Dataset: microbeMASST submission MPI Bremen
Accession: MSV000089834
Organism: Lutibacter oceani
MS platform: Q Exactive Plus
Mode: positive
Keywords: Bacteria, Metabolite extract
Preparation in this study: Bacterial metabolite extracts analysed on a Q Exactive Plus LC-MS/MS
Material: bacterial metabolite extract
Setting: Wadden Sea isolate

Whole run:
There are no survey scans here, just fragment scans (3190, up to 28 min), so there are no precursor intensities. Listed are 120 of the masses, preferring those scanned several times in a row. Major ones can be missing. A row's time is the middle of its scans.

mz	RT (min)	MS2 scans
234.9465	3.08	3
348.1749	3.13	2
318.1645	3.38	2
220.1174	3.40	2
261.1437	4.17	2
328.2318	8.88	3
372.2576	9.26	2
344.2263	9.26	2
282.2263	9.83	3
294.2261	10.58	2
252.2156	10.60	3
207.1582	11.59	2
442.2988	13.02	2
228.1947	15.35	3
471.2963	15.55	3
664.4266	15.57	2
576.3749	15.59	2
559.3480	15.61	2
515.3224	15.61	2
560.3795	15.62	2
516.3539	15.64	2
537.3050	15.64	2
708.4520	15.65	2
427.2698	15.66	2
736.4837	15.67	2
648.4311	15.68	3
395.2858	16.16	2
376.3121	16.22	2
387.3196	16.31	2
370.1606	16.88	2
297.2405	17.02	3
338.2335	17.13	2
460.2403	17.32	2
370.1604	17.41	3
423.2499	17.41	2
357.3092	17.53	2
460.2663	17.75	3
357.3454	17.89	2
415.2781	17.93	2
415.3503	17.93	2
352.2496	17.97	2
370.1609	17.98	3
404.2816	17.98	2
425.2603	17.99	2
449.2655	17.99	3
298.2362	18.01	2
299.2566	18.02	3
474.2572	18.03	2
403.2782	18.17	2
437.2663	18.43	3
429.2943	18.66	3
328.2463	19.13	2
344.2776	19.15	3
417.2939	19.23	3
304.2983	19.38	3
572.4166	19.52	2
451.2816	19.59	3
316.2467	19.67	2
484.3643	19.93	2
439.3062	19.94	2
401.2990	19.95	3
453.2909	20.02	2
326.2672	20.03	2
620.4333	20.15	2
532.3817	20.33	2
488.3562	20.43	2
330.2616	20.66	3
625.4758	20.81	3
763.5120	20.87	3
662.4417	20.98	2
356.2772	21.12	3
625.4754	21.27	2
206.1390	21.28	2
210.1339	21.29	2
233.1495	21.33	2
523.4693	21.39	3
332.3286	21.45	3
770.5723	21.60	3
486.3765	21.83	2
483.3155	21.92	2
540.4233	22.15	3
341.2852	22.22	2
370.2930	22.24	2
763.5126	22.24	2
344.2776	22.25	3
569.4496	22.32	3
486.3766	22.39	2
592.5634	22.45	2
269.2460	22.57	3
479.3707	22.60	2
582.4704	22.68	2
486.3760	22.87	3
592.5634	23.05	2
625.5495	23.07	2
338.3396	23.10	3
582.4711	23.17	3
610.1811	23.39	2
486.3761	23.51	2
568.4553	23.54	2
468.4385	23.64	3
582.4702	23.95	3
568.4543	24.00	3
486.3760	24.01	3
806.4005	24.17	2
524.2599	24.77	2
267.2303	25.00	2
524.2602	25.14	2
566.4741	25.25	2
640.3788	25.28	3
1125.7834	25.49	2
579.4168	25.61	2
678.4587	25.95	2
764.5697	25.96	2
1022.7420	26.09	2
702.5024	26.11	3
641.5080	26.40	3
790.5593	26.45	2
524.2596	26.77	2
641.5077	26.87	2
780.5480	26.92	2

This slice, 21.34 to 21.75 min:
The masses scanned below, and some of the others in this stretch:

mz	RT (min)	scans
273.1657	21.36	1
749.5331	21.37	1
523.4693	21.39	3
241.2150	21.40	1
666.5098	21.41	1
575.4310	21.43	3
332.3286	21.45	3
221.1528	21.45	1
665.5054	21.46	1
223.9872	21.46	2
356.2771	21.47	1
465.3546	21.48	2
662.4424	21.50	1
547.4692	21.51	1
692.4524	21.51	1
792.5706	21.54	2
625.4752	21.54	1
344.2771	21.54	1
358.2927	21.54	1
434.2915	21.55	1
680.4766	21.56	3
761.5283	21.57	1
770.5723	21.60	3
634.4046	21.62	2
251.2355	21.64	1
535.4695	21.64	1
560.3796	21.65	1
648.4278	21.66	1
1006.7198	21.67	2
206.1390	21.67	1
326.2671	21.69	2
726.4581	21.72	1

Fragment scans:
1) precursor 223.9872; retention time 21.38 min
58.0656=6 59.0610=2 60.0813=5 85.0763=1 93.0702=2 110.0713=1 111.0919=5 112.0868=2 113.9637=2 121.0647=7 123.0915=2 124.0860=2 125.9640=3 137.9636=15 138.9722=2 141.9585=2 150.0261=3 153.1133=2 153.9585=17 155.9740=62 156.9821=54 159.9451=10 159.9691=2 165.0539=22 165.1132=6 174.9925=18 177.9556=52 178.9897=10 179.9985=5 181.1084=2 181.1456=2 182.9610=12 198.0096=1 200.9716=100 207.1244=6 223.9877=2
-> Reads as inorganic or metal-containing ion. Estimated probability 0.80.

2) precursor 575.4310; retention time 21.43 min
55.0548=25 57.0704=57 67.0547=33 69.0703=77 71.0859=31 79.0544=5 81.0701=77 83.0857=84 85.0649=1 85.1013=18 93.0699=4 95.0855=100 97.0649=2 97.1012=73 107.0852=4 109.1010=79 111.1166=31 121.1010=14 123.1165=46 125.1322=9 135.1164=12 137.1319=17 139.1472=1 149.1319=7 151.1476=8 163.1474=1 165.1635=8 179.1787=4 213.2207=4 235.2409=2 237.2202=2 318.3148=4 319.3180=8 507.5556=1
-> Best ion formula, uncertain: C32H63O6S+. Another ion of the same compound would help confirm this. Estimated probability 0.84.
Peaks:
55.0548 C4H7+
57.0704 C4H9+
67.0547 C5H7+
69.0703 C5H9+
71.0859 C5H11+
79.0544 C6H7+
81.0701 C6H9+
83.0857 C6H11+
85.1013 C6H13+
93.0699 C7H9+
95.0855 C7H11+
97.1012 C7H13+
109.1010 C8H13+
111.1166 C8H15+
121.1010 C9H13+
123.1165 C9H15+
125.1322 C9H17+
135.1164 C10H15+
137.1319 C10H17+
149.1319 C11H17+
151.1476 C11H19+
165.1635 C12H21+

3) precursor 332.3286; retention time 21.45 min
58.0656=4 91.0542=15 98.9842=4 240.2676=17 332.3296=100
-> [M]+ of C23H42N: Benzyl-dimethyl-tetradecylammonium, CCCCCCCCCCCCCC[N+](C)(C)Cc1ccccc1, or an isomer much like it. Estimated probability 0.97. Class: Benzene and substituted derivatives.
Peaks:
58.0656 C3H8N+
91.0542 C7H7+
240.2676 C16H34N+ loss of C7H8
332.3296 precursor

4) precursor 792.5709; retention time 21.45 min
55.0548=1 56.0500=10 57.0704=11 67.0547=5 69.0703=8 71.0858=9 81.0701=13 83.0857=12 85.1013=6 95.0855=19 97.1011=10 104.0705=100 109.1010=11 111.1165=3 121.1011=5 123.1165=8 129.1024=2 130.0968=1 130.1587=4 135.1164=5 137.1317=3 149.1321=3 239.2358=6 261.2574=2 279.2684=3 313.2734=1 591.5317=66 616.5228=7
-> Best ion formula, uncertain: C42H83NO10P+. Estimated probability 0.51.
Peaks:
56.0500 C3H6N+
57.0704 C4H9+
67.0547 C5H7+
69.0703 C5H9+
71.0858 C5H11+
81.0701 C6H9+
83.0857 C6H11+
85.1013 C6H13+
95.0855 C7H11+
97.1011 C7H13+
104.0705 C4H10NO2+
109.1010 C8H13+
121.1011 C9H13+
123.1165 C9H15+
130.1587 C8H20N+
135.1164 C10H15+
239.2358 C16H31O+
591.5317 C38H71O4+

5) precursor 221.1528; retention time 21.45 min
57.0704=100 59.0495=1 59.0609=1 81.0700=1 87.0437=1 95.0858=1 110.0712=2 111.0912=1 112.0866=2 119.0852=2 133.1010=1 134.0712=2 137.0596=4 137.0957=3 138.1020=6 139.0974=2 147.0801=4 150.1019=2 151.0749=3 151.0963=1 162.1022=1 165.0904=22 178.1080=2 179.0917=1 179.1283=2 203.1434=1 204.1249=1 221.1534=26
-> Ion formula C14H21O2+; adduct and structure open. Estimated probability 1.00.
Peaks:
57.0704 C4H9+
137.0596 C8H9O2+ loss of C6H12
147.0801 C10H11O+ loss of C4H10O
165.0904 C10H13O2+ loss of C4H8
221.1534 precursor

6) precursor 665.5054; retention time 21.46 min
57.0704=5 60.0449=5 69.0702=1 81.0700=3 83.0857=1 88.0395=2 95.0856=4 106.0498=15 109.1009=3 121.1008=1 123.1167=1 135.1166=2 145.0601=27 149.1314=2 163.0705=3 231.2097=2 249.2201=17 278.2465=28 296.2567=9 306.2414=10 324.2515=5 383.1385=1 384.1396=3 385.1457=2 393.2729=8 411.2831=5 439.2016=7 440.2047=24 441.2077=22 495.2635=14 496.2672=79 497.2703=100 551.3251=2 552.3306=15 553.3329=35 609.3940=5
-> Likely formula C38H68N2O7 ([M+H]+, ion C38H69N2O7+). Some main peaks are unassigned, so the spectrum may be mixed.

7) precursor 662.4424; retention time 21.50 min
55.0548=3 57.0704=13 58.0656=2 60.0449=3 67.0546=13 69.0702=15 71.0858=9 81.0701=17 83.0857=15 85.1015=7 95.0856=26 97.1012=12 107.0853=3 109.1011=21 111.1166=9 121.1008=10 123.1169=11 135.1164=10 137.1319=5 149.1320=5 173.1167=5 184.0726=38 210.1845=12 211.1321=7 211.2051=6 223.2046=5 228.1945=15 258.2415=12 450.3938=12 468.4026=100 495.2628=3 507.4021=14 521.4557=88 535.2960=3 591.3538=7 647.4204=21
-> Small ions: 149.1320 C11H17+, 137.1319 C10H17+, 135.1164 C10H15+, 123.1169 C9H15+, 121.1008 C9H13+, 111.1166 C8H15+, 109.1011 C8H13+, 97.1012 C7H13+, 95.0856 C7H11+, 85.1015 C6H13+, 83.0857 C6H11+, 81.0701 C6H9+, 71.0858 C5H11+, 69.0702 C5H9+, 67.0546 C5H7+, 57.0704 C4H9+.

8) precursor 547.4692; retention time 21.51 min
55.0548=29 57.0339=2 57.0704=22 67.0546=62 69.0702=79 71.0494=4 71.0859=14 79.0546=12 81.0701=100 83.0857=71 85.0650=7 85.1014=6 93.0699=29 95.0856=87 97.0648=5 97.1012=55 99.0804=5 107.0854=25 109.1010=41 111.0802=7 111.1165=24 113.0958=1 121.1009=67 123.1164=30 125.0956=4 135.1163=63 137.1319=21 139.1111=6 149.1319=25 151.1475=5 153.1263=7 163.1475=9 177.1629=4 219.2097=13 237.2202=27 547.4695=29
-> Ion formula C35H63O4+; adduct and structure open. Estimated probability 0.99. Class: Glycerolipids.
Peaks:
55.0548 C4H7+
57.0704 C4H9+
67.0546 C5H7+
69.0702 C5H9+
71.0494 C4H7O+
71.0859 C5H11+
79.0546 C6H7+
81.0701 C6H9+
83.0857 C6H11+
85.0650 C5H9O+
85.1014 C6H13+
93.0699 C7H9+
95.0856 C7H11+
97.0648 C6H9O+
97.1012 C7H13+
99.0804 C6H11O+
107.0854 C8H11+
109.1010 C8H13+
111.0802 C7H11O+
111.1165 C8H15+
121.1009 C9H13+
123.1164 C9H15+
135.1163 C10H15+
137.1319 C10H17+
139.1111 C9H15O+
149.1319 C11H17+
151.1475 C11H19+
153.1263 C10H17O+
163.1475 C12H19+
219.2097 C16H27+
237.2202 C16H29O+
547.4695 precursor

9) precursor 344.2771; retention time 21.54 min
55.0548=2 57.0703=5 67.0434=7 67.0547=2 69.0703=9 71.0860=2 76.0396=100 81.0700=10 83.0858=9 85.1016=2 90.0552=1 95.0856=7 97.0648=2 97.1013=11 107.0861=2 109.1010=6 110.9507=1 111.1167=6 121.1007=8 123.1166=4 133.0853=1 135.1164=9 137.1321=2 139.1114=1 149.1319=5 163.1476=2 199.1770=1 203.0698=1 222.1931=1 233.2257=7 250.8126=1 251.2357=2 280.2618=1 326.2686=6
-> Ion formula C19H38NO4+; adduct and structure open. Estimated probability 1.00. Class: Carboxylic acids and derivatives.
Peaks:
57.0703 C4H9+
69.0703 C5H9+
76.0396 C2H6NO2+
81.0700 C6H9+
83.0858 C6H11+
95.0856 C7H11+
97.1013 C7H13+
109.1010 C8H13+
111.1167 C8H15+
121.1007 C9H13+
123.1166 C9H15+
135.1164 C10H15+
149.1319 C11H17+
233.2257 C17H29+
326.2686 C19H36NO3+ loss of H2O

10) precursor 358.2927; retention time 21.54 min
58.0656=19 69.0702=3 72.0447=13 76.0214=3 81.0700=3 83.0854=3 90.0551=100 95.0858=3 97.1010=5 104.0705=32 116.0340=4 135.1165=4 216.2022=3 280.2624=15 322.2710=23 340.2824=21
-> Ion formula C20H40NO4+; adduct and structure open. Estimated probability 1.00. Class: Carboxylic acids and derivatives.
Peaks:
58.0656 C3H8N+
72.0447 C3H6NO+
90.0551 C3H8NO2+
97.1010 C7H13+
104.0705 C4H10NO2+
116.0340 C4H6NO3+
280.2624 C18H34NO+ loss of C2H6O3

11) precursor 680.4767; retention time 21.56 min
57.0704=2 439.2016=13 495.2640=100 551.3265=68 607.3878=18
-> Ion formula C42H67NO4P+; adduct and structure open. Another ion of the same compound would help confirm this. Estimated probability 0.95.
Peaks:
439.2016 C26H32O4P+
495.2640 C30H40O4P+
551.3265 C34H48O4P+
607.3878 C38H56O4P+ loss of C4H11N

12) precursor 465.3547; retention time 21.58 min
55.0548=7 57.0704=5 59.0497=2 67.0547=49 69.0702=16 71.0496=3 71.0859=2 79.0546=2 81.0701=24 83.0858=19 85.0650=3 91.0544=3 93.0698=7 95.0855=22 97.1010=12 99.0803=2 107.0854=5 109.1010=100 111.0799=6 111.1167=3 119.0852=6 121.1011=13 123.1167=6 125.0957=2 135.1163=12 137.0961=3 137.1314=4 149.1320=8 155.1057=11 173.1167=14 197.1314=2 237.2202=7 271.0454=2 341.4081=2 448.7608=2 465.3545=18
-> Best ion formula, uncertain: C28H49O5+. Possibly formed in the source. Estimated probability 0.86.
Peaks:
55.0548 C4H7+
57.0704 C4H9+
67.0547 C5H7+
69.0702 C5H9+
81.0701 C6H9+
83.0858 C6H11+
93.0698 C7H9+
95.0855 C7H11+
97.1010 C7H13+
107.0854 C8H11+
109.1010 C8H13+
111.0799 C7H11O+
119.0852 C9H11+
121.1011 C9H13+
123.1167 C9H15+
135.1163 C10H15+
137.1314 C10H17+
149.1320 C11H17+
155.1057 C9H15O2+
173.1167 C9H17O3+
237.2202 C16H29O+
465.3545 precursor

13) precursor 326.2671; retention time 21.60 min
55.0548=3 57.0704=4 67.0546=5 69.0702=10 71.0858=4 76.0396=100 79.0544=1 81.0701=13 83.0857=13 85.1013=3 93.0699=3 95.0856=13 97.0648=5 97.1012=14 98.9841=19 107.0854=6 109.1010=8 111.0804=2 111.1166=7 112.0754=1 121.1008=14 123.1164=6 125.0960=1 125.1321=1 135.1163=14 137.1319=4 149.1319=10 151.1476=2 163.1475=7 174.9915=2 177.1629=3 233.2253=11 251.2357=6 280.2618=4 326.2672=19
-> Ion formula C19H36NO3+; adduct and structure open. Estimated probability 1.00. Class: Carboxylic acids and derivatives.
Peaks:
57.0704 C4H9+
67.0546 C5H7+
69.0702 C5H9+
71.0858 C5H11+
76.0396 C2H6NO2+
81.0701 C6H9+
83.0857 C6H11+
95.0856 C7H11+
97.0648 C6H9O+
97.1012 C7H13+
107.0854 C8H11+
109.1010 C8H13+
111.1166 C8H15+
121.1008 C9H13+
123.1164 C9H15+
135.1163 C10H15+
137.1319 C10H17+
149.1319 C11H17+
163.1475 C12H19+
233.2253 C17H29+ loss of C2H7NO3
251.2357 C17H31O+ loss of C2H5NO2
280.2618 C18H34NO+ loss of CH2O2
326.2672 precursor

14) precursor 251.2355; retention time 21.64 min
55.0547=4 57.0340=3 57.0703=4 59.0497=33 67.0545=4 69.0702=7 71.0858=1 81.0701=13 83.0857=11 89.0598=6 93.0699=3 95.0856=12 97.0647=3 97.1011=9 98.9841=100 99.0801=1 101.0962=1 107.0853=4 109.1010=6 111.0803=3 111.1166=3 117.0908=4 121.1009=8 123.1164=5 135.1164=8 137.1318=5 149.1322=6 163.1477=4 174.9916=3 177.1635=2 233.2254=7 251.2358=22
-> Ion formula C17H31O+; adduct and structure open. Some main peaks are unassigned, so the spectrum may be mixed.

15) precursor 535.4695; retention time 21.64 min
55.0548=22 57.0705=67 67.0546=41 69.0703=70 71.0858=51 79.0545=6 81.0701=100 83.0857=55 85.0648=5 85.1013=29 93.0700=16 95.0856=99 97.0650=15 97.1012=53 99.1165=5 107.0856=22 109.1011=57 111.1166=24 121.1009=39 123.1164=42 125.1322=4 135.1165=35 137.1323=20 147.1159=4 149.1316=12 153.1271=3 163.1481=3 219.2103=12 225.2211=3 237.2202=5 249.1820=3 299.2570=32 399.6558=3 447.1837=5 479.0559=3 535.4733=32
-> Ion formula C34H63O4+; adduct and structure open. Estimated probability 1.00. Class: Glycerolipids.
Peaks:
55.0548 C4H7+
57.0705 C4H9+
67.0546 C5H7+
69.0703 C5H9+
71.0858 C5H11+
79.0545 C6H7+
81.0701 C6H9+
83.0857 C6H11+
85.0648 C5H9O+
85.1013 C6H13+
93.0700 C7H9+
95.0856 C7H11+
97.0650 C6H9O+
97.1012 C7H13+
99.1165 C7H15+
107.0856 C8H11+
109.1011 C8H13+
111.1166 C8H15+
121.1009 C9H13+
123.1164 C9H15+
125.1322 C9H17+
135.1165 C10H15+
137.1323 C10H17+
149.1316 C11H17+
219.2103 C16H27+
237.2202 C16H29O+
299.2570 C18H35O3+
535.4733 precursor

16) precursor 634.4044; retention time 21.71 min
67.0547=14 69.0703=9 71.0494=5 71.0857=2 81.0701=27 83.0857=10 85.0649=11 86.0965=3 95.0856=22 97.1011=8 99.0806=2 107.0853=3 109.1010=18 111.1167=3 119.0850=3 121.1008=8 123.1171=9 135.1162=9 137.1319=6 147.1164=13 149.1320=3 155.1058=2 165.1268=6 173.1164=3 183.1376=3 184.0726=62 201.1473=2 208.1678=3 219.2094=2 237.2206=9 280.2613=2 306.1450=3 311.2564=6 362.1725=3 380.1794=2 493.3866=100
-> Ion formula C32H61NO9P+; adduct and structure open. Estimated probability 0.96. Class: Glycerophospholipids.
Peaks:
67.0547 C5H7+
69.0703 C5H9+
71.0494 C4H7O+
81.0701 C6H9+
83.0857 C6H11+
85.0649 C5H9O+
95.0856 C7H11+
97.1011 C7H13+
109.1010 C8H13+
121.1008 C9H13+
123.1171 C9H15+
135.1162 C10H15+
137.1319 C10H17+
147.1164 C11H15+
165.1268 C11H17O+
184.0726 C5H15NO4P+
237.2206 C16H29O+
311.2564 C19H35O3+
493.3866 C30H53O5+

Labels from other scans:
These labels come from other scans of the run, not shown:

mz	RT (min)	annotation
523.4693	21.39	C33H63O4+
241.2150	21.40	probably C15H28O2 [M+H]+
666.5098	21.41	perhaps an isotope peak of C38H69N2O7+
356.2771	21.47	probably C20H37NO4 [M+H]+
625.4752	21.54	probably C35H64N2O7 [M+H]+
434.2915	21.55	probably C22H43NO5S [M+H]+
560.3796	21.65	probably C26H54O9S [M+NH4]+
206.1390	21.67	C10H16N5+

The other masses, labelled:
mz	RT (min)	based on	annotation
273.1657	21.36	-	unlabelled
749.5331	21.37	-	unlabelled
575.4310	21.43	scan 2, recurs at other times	tentatively C32H63O6S+ (perhaps background, or a peak's tail)
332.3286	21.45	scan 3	Benzyl-dimethyl-tetradecylammonium or an isomer, C23H42N [M]+, usually a lab contaminant
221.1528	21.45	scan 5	C14H21O2+
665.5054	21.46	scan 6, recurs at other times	probably C38H68N2O7 [M+H]+ (the spectrum may be mixed) (perhaps background, or a peak's tail)
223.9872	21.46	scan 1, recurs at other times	probably an inorganic or metal-containing ion (perhaps background, or a peak's tail)
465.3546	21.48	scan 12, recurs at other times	tentatively C28H49O5+ (perhaps background, or a peak's tail)
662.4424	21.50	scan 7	unlabelled
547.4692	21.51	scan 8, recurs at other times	C35H63O4+ (perhaps background, or a peak's tail)
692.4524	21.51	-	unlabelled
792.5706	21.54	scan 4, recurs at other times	tentatively C42H83NO10P+ (perhaps background, or a peak's tail)
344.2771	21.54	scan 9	C19H38NO4+
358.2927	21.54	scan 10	C20H40NO4+
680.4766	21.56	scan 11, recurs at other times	probably C42H67NO4P+ (perhaps background, or a peak's tail)
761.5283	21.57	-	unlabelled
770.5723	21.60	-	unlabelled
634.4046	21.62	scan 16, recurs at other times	C32H61NO9P+ (perhaps background, or a peak's tail)
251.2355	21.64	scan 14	probably C17H31O+ (the spectrum may be mixed)
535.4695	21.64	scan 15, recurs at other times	C34H63O4+ (perhaps background, or a peak's tail)
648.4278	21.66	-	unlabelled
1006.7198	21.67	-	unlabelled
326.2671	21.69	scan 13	C19H36NO3+
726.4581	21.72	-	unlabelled